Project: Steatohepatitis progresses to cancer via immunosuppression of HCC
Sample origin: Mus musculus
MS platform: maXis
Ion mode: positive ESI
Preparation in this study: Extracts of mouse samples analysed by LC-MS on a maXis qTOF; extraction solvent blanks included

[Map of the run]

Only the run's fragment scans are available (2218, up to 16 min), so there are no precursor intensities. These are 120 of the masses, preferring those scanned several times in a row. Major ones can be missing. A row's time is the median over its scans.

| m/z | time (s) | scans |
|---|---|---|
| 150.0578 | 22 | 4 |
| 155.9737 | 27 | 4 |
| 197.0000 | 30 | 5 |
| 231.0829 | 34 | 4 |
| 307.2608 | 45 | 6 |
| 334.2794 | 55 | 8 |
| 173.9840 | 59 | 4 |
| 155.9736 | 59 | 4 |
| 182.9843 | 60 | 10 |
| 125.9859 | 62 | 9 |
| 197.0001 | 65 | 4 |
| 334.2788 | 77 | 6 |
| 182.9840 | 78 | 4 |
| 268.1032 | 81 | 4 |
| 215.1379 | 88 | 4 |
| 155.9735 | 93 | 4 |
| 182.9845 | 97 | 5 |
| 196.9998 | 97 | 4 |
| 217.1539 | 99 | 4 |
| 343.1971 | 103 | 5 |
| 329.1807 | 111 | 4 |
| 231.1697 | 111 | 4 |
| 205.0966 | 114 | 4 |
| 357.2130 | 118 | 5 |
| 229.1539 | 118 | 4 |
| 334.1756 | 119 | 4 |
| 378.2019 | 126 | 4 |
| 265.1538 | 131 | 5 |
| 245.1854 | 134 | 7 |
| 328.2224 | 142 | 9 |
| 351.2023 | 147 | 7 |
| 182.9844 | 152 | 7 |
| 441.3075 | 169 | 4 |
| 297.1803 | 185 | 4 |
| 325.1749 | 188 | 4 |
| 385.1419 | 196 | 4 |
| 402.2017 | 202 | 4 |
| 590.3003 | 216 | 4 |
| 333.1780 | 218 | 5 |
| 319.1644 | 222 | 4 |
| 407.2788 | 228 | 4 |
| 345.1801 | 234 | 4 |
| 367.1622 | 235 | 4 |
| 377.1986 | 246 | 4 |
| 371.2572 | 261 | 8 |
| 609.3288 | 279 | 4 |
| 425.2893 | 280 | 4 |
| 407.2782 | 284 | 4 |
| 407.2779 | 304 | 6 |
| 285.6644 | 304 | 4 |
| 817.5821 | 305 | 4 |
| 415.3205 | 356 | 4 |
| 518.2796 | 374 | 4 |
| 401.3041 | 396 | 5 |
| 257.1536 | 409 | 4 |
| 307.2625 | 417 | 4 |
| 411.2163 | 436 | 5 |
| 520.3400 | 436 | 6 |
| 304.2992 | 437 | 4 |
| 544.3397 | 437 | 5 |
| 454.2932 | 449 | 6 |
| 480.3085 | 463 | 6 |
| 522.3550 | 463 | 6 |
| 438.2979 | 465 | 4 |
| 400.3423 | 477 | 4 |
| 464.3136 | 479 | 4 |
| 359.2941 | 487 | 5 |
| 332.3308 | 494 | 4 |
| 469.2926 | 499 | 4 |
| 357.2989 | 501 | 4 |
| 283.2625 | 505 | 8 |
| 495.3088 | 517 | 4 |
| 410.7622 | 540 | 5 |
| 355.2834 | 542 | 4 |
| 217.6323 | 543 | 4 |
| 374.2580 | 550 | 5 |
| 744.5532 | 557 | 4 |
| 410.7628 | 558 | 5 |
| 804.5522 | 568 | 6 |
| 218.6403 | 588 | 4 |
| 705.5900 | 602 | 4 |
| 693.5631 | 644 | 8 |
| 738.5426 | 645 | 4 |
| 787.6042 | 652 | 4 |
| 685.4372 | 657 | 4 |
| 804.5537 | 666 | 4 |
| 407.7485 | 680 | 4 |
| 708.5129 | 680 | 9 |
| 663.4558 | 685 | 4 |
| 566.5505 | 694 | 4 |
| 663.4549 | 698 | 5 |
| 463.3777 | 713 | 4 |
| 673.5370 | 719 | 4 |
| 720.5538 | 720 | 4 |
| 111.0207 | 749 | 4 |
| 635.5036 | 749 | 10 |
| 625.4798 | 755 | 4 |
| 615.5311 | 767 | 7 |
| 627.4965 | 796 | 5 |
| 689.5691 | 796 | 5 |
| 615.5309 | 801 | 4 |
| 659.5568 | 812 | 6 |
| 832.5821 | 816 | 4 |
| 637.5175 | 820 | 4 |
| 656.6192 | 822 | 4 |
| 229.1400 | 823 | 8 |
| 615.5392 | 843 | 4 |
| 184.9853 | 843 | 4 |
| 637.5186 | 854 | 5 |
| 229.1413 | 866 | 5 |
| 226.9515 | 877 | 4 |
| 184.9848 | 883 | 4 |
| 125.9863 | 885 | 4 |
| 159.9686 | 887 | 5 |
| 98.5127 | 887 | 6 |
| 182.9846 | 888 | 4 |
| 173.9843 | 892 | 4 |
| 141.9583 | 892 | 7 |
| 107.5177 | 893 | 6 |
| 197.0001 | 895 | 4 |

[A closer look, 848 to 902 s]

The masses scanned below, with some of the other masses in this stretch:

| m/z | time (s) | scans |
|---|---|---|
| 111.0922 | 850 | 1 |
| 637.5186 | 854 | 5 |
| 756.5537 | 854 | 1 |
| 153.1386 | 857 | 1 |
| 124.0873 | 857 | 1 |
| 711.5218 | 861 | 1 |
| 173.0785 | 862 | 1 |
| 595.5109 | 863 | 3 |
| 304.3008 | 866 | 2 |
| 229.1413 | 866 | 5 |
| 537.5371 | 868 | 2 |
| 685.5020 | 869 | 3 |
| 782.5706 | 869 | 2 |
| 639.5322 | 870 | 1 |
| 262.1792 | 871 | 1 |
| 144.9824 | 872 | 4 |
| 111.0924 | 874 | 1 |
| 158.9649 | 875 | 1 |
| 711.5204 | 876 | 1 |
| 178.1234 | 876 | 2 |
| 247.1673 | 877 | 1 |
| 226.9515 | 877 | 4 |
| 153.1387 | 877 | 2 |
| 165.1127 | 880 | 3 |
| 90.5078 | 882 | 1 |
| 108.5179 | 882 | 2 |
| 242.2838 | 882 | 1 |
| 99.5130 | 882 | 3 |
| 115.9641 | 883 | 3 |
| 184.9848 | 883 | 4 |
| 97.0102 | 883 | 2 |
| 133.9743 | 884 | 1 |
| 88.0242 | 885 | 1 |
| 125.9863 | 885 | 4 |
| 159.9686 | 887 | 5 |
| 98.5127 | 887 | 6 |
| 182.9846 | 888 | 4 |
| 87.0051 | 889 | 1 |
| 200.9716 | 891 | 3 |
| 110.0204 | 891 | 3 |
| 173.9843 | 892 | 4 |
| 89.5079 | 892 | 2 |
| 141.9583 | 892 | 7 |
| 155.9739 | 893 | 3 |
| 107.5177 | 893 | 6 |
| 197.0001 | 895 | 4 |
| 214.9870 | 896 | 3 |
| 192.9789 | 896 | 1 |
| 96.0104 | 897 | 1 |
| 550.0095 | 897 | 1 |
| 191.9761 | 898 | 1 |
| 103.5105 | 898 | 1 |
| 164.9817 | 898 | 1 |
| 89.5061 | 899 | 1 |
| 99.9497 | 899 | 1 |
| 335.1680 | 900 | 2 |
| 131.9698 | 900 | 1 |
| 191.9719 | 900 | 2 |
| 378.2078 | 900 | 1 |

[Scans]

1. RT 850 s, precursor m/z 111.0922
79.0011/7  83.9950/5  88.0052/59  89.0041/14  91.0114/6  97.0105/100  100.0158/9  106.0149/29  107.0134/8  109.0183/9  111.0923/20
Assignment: Best ion formula, uncertain: C6H11N2+. A better scan would help confirm this. Much of the strong signal is not assigned to this ion.

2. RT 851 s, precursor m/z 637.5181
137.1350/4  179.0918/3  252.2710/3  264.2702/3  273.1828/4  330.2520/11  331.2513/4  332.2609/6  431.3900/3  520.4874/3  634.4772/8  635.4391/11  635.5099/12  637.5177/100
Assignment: Best ion formula, uncertain: C40H70NaO4+. This ion alone may not settle the call.

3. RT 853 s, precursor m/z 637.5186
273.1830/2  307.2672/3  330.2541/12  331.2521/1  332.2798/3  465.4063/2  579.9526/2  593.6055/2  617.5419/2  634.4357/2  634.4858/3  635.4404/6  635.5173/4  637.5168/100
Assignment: Best ion formula, uncertain: C40H70NaO4+. This ion alone may not settle the call.

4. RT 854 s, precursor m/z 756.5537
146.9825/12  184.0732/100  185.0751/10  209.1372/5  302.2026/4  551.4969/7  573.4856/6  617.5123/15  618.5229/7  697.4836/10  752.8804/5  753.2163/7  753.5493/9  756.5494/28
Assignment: Likely the lipid PC 34:3 (C42H78NO8P, [M+H]+).
Peak formulas, by exact mass: 756.5494 = C42H79NO8P+ precursor | 618.5229 = C35H73NO5P+ | 617.5123 = C39H69O5+ | 573.4856 = C37H65O4+ | 209.1372 = C9H21O5+ | 184.0732 = C5H15NO4P+

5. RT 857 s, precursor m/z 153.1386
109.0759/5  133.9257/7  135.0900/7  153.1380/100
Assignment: Best ion formula, uncertain: C9H17N2+.

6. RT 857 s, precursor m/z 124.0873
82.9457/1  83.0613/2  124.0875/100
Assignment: Ion formula C6H10N3+; adduct and structure open. A better scan would help confirm this.

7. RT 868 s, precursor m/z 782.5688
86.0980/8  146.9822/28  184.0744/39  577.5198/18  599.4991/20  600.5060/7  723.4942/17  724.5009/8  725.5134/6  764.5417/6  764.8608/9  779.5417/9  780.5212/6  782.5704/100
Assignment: Likely the lipid PC 36:4 (C44H80NO8P, [M+H]+).
Peak formulas, by exact mass: 782.5704 = C44H81NO8P+ precursor | 724.5009 = C41H73O8P+• | 723.4942 = C41H72O8P+ (C3H9N lost) | 600.5060 = C39H68O4+• | 599.4991 = C39H67O4+

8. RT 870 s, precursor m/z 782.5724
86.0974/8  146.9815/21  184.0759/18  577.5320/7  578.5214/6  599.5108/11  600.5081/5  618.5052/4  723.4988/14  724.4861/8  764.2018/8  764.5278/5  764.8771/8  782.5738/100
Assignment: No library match. Formula: undetermined. Neutral losses: C3H9N to 723.4988.

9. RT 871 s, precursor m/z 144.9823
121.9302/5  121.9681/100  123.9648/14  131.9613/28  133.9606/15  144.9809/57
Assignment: Likely inorganic or metal-containing ion.

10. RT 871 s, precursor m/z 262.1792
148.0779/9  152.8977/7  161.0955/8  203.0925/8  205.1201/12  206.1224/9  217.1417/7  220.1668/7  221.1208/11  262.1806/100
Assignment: Best ion formula, uncertain: C16H24NO2+.

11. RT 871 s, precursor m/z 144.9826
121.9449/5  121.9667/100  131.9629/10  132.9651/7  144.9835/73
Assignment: Likely inorganic or metal-containing ion.

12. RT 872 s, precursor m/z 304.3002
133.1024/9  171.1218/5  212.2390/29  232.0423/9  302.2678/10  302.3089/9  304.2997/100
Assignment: Best ion formula, uncertain: C21H38N+. A better scan would help confirm this.

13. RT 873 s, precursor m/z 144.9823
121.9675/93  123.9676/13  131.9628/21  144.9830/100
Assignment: Likely inorganic or metal-containing ion.

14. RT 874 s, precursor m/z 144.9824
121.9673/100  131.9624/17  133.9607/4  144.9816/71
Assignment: Likely inorganic or metal-containing ion.

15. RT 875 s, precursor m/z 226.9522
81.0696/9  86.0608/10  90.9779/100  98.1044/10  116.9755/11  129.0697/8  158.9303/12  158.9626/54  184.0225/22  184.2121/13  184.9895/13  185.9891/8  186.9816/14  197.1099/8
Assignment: Likely salt cluster ion.

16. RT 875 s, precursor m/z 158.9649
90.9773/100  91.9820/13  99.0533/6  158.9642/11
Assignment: Likely salt cluster ion. A better scan would help confirm this.

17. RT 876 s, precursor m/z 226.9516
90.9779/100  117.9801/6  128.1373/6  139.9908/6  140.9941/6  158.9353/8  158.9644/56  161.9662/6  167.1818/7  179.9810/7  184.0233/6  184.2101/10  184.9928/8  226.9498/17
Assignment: Likely salt cluster ion.

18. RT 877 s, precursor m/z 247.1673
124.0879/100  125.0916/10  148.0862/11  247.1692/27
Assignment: Best ion formula, uncertain: C12H19N6+. A better scan would help confirm this.

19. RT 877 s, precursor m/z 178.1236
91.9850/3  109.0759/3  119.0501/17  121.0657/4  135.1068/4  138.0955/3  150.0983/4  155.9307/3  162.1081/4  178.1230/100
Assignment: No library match. Formula: undetermined. Neutral losses: C3H9N to 119.0501.

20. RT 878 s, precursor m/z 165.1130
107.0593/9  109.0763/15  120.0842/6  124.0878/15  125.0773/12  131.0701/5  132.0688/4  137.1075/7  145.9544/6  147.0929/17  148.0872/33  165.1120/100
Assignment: Ion formula C8H13N4+; adduct and structure open. A better scan would help confirm this.

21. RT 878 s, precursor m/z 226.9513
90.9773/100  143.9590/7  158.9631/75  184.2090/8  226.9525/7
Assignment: Likely salt cluster ion.

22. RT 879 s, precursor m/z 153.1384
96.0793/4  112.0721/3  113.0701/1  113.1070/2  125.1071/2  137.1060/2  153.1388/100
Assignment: Ion formula C9H17N2+; adduct and structure open.

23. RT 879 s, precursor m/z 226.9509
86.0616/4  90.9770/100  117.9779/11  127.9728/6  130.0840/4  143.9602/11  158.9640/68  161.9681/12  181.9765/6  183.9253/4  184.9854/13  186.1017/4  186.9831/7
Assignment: Likely salt cluster ion.

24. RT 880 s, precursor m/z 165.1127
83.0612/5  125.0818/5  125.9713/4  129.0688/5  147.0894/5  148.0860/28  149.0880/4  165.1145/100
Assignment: Ion formula C8H13N4+; adduct and structure open. A better scan would help confirm this.
Peak formulas, by exact mass: 165.1145 = C8H13N4+ precursor | 148.0860 = C8H10N3+ (NH3 lost) | 125.0818 = C5H9N4+ (C3H4 lost)
Chance of each structure for C8H12N4 [M+H]+: 4-N-cyclopropyl-6-methylpyrimidine-2,4-diamine, Cc1cc(NC2CC2)nc(N)n1: 7% | (4,4,6-trimethyl-1H-pyrimidin-2-yl)cyanamide, CC1=CC(C)(C)N=C(NC#N)N1: 3% | other: 90%

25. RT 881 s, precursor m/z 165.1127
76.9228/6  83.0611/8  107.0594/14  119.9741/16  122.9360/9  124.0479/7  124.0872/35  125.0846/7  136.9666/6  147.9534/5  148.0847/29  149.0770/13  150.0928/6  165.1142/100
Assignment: Ion formula C8H13N4+; adduct and structure open. A better scan would help confirm this.

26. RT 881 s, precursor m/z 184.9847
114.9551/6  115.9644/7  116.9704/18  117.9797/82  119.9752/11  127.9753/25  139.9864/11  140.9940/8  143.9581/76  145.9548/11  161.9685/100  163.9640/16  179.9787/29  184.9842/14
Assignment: Likely inorganic or metal-containing ion.

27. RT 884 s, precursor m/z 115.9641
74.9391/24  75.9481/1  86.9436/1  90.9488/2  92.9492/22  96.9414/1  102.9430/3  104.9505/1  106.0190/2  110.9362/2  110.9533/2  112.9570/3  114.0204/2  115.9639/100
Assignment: Likely inorganic or metal-containing ion.

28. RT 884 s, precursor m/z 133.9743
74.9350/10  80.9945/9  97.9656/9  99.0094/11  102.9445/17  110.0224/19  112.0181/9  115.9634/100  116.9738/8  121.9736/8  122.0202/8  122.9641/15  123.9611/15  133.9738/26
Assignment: Likely inorganic or metal-containing ion.

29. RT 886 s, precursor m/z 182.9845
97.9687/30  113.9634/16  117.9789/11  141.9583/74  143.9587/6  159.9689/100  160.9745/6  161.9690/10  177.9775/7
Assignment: Likely inorganic or metal-containing ion.

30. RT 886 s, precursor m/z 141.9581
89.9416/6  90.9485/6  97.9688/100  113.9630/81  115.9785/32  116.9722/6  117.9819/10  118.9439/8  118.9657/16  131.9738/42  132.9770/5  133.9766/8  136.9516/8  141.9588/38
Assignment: Likely inorganic or metal-containing ion.

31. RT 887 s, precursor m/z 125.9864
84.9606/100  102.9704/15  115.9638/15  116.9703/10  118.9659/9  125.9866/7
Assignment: Likely inorganic or metal-containing ion.

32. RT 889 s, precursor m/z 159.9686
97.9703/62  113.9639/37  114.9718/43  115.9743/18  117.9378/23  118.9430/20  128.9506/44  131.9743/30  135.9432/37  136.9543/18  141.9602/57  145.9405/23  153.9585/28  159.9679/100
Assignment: Likely inorganic or metal-containing ion.

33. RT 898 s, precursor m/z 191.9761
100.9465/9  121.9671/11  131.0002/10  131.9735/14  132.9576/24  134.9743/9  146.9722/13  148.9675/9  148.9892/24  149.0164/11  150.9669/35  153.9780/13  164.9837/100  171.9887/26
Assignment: Likely inorganic or metal-containing ion.

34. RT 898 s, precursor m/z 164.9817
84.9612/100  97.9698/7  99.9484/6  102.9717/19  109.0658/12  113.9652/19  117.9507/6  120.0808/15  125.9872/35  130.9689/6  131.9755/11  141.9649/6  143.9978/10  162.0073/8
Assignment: Likely inorganic or metal-containing ion.

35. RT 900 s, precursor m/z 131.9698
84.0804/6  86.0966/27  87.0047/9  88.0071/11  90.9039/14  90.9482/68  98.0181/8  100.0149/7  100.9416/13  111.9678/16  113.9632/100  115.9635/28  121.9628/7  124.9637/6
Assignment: Likely inorganic or metal-containing ion.

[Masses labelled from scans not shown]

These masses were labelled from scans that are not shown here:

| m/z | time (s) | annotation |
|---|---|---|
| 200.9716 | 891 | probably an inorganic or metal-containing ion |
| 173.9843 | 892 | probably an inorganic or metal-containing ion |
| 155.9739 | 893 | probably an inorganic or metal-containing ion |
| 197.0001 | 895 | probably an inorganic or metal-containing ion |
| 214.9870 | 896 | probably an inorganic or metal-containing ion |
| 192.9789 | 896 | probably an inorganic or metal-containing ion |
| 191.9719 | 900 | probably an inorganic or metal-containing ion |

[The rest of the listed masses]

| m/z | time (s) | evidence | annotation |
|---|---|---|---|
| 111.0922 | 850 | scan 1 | tentatively C6H11N2+ (the spectrum may be mixed) |
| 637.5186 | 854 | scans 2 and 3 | tentatively C40H70NaO4+ |
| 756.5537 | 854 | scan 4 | likely PC 34:3, C42H78NO8P [M+H]+ |
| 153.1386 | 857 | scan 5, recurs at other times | tentatively C9H17N2+ (perhaps background, or a peak's tail) |
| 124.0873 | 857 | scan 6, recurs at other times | probably C6H10N3+ (perhaps background, or a peak's tail) |
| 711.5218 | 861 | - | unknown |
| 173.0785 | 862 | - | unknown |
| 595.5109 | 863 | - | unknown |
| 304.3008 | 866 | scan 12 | tentatively C21H38N+ |
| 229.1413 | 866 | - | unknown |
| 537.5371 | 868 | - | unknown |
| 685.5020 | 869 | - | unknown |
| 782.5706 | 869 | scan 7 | likely PC 36:4, C44H80NO8P [M+H]+ |
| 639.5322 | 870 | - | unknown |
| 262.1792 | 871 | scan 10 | tentatively C16H24NO2+ |
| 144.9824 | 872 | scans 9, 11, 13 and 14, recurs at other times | probably an inorganic or metal-containing ion (perhaps background, or a peak's tail) |
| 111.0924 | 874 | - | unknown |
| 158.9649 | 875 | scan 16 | probably a salt cluster ion |
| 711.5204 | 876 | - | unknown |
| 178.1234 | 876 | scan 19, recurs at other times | unknown (perhaps background, or a peak's tail) |
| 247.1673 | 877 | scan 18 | tentatively C12H19N6+ |
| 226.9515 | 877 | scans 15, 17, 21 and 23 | probably a salt cluster ion |
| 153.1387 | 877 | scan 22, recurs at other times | probably C9H17N2+ (perhaps background, or a peak's tail) |
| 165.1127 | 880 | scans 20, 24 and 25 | probably C8H13N4+ |
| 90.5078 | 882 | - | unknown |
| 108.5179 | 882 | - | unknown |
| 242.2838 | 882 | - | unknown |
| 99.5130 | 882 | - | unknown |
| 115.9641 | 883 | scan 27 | probably an inorganic or metal-containing ion |
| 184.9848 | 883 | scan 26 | probably an inorganic or metal-containing ion |
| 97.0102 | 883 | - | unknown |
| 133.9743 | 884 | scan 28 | probably an inorganic or metal-containing ion |
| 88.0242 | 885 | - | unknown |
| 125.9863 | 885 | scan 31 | probably an inorganic or metal-containing ion |
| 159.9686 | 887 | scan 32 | probably an inorganic or metal-containing ion |
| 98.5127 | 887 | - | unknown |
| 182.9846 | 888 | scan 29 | probably an inorganic or metal-containing ion |
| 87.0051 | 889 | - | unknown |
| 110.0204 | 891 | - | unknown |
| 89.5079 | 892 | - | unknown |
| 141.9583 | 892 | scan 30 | probably an inorganic or metal-containing ion |
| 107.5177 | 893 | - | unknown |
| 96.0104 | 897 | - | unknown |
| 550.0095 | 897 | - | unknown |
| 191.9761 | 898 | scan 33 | probably an inorganic or metal-containing ion |
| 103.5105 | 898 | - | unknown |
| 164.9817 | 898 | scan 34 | probably an inorganic or metal-containing ion |
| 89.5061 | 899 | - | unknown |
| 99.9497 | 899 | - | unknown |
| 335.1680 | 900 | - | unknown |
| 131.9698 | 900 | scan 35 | probably an inorganic or metal-containing ion |
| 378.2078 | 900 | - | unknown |